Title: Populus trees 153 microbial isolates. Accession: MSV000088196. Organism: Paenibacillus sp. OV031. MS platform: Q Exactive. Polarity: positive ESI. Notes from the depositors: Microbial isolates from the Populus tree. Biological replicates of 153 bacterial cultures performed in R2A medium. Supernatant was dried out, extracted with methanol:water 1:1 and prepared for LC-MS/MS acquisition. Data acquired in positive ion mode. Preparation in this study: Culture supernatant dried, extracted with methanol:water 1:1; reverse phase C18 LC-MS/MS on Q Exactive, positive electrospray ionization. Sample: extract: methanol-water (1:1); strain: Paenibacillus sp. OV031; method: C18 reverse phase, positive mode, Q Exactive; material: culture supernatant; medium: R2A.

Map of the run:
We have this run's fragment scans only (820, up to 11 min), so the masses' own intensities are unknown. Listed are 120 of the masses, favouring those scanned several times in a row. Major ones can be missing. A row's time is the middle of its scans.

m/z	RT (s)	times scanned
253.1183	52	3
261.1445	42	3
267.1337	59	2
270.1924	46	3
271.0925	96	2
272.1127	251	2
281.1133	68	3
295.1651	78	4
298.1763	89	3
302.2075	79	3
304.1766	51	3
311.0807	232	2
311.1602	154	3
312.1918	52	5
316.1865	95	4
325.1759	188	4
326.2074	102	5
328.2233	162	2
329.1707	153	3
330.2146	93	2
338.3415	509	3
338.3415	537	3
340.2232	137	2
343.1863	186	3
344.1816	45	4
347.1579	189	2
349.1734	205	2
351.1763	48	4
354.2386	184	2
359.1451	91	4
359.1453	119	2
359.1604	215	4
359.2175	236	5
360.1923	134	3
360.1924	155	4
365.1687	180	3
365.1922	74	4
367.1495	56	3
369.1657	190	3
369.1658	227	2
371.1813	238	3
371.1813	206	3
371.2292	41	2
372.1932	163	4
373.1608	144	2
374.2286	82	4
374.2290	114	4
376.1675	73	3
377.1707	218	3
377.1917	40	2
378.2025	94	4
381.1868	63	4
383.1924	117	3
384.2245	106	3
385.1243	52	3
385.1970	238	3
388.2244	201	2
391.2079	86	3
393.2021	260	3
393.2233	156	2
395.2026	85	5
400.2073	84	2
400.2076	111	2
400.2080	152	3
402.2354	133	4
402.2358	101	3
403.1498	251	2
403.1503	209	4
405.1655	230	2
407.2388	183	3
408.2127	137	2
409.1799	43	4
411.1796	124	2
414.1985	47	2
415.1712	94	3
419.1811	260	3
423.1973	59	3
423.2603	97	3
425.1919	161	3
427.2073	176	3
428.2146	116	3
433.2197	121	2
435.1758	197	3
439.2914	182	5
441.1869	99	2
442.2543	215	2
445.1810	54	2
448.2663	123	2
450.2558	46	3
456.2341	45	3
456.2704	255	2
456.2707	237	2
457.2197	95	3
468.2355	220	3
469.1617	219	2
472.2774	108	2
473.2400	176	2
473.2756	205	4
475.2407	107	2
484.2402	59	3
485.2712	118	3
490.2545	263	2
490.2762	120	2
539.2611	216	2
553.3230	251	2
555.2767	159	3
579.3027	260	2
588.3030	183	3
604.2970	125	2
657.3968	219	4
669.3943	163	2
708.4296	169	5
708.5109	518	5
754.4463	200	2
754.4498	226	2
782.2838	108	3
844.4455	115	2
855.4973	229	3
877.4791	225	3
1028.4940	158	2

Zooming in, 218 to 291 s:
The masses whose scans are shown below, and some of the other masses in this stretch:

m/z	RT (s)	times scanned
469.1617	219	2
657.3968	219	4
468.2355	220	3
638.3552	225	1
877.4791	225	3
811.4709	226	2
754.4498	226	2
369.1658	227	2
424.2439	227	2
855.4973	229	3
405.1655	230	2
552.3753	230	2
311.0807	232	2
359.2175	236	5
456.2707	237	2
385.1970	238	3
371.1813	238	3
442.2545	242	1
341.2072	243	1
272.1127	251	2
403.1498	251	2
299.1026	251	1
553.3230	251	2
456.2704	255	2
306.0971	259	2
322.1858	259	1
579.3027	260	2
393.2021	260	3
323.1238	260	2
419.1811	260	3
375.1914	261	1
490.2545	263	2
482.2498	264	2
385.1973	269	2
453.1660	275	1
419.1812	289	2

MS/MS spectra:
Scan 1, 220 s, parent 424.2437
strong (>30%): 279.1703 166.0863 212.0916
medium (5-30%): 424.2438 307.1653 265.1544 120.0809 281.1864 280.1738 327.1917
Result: The ion is C21H34N3O6+. Estimated probability 0.98.

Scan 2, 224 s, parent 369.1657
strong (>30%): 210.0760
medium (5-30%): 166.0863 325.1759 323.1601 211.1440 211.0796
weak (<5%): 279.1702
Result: C17H25N2O7+; most likely C17H24N2O7 as [M+H]+. No structure assigned. Estimated probability 0.89. Class: Carboxylic acids and derivatives.

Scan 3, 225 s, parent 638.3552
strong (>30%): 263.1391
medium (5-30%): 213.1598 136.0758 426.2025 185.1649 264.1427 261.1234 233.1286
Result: C34H48N5O7+; most likely C34H47N5O7 as [M+H]+. No structure assigned. Estimated probability 0.92. Class: Polypeptides.

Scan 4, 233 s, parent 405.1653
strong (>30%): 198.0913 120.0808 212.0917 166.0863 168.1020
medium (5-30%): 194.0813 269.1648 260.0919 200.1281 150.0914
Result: C20H25N2O7+; most likely C20H24N2O7 as [M+H]+. No structure assigned. Estimated probability 0.85. Class: Carboxylic acids and derivatives.

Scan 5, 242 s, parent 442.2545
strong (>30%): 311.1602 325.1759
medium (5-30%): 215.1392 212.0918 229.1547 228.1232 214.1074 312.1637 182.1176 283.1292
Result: C21H36N3O7+; most likely C21H35N3O7 as [M+H]+. No structure assigned. Estimated probability 0.98. Class: Carboxylic acids and derivatives.

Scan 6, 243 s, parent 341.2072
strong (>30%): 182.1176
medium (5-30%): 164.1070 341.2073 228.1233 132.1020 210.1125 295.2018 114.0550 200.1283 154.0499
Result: C17H29N2O5+; most likely C17H28N2O5 as [M+H]+. No structure assigned. Estimated probability 0.96. Class: Carboxylic acids and derivatives.

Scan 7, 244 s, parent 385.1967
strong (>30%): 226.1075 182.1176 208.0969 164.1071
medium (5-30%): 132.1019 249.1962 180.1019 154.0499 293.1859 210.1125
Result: C18H29N2O7+; most likely C18H28N2O7 as [M+H]+. No structure assigned. Estimated probability 0.83. Class: Carboxylic acids and derivatives.

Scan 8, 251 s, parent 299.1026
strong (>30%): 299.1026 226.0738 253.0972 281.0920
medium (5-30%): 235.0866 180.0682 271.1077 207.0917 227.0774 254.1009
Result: C16H15N2O4+; most likely C16H14N2O4 as [M+H]+. No structure assigned. Estimated probability 0.99. Class: Harmala alkaloids.
Chance of each structure for C16H14N2O4 [M+H]+:
CC(Cc1nc(C(=O)O)cc2c1[nH]c1ccccc12)C(=O)O (in silico), p=15%
O=C(O)CCCc1nc(C(=O)O)cc2c1[nH]c1ccccc12 (in silico), p=3%
none of these, p=82%

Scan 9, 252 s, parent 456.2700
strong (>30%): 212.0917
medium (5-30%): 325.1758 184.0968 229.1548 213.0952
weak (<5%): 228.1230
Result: C22H38N3O7+; most likely C22H37N3O7 as [M+H]+. No structure assigned. Estimated probability 0.93.

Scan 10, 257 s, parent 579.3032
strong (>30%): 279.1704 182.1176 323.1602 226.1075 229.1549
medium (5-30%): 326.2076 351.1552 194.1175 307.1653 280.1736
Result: C28H43N4O9+; most likely C28H42N4O9 as [M+H]+. No structure assigned. Estimated probability 0.91.

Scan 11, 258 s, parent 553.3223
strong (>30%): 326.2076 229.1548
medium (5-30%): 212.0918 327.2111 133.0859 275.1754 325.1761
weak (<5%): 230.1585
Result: C27H45N4O8+; most likely C27H44N4O8 as [M+H]+. No structure assigned. Estimated probability 0.96. Class: Polypeptides.

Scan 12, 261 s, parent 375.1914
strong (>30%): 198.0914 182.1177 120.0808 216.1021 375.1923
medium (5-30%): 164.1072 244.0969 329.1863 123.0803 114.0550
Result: C20H27N2O5+; most likely C20H26N2O5 as [M+H]+. No structure assigned. Estimated probability 0.98.

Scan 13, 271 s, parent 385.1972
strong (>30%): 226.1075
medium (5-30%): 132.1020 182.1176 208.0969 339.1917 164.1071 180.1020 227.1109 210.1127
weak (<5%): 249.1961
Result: C18H29N2O7+; most likely C18H28N2O7 as [M+H]+. No structure assigned. Estimated probability 0.86. Class: Carboxylic acids and derivatives.

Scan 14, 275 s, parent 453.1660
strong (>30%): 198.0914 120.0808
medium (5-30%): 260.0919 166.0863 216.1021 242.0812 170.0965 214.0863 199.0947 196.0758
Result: C24H25N2O7+; most likely C24H24N2O7 as [M+H]+. No structure assigned. Estimated probability 0.95. Class: Carboxylic acids and derivatives.

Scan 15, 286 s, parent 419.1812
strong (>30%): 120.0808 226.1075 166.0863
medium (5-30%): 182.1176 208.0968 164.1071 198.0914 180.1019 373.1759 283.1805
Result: C21H27N2O7+; most likely C21H26N2O7 as [M+H]+. No structure assigned. Estimated probability 0.86. Class: Carboxylic acids and derivatives.

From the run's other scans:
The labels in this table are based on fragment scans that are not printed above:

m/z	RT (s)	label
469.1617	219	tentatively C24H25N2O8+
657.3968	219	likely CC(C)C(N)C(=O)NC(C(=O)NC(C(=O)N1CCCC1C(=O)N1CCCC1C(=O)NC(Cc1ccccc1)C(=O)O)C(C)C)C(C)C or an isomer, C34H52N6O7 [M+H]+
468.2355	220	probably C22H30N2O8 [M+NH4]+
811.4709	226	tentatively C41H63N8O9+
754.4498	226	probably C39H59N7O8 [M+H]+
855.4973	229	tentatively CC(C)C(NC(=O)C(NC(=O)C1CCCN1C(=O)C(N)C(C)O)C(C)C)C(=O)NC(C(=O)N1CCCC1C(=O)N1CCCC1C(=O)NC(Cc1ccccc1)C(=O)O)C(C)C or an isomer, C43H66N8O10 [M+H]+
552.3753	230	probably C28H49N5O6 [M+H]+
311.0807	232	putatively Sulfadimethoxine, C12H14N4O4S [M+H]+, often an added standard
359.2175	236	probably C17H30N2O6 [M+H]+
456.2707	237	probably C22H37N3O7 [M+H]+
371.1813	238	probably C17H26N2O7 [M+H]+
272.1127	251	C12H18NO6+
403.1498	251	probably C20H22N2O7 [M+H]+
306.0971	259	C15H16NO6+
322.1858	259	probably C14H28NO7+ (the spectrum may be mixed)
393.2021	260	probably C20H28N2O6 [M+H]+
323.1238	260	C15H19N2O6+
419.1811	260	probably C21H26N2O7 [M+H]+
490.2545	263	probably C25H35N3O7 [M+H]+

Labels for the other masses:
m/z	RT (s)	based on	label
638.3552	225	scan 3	probably C34H47N5O7 [M+H]+
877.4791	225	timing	probably [M+Na]+ of the molecule that gives 855.4973 (C43H66N8O10)
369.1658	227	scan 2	probably C17H24N2O7 [M+H]+
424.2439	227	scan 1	C21H34N3O6+
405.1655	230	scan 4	probably C20H24N2O7 [M+H]+
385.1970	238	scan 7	probably C18H28N2O7 [M+H]+
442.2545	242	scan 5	probably C21H35N3O7 [M+H]+
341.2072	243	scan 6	probably C17H28N2O5 [M+H]+
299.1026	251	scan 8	probably C16H14N2O4 [M+H]+
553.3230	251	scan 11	probably C27H44N4O8 [M+H]+
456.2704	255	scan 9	probably C22H37N3O7 [M+H]+
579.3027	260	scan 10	probably C28H42N4O9 [M+H]+
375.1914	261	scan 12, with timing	probably [M+H-H2O]+ of the molecule that gives 393.2021 (C20H28N2O6)
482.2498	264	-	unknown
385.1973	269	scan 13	probably C18H28N2O7 [M+H]+
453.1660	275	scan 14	probably C24H24N2O7 [M+H]+
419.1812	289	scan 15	probably C21H26N2O7 [M+H]+

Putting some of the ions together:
- At 229 s, 2 masses probably come from one molecule, tentatively CC(C)C(NC(=O)C(NC(=O)C1CCCN1C(=O)C(N)C(C)O)C(C)C)C(=O)NC(C(=O)N1CCCC1C(=O)N1CCCC1C(=O)NC(Cc1ccccc1)C(=O)O)C(C)C or an isomer (C43H66N8O10): 855.4973 [M+H]+ and 877.4791 [M+Na]+.
- At 260 s, 2 masses probably come from one molecule, C20H28N2O6: 393.2021 [M+H]+ and 375.1914 [M+H-H2O]+.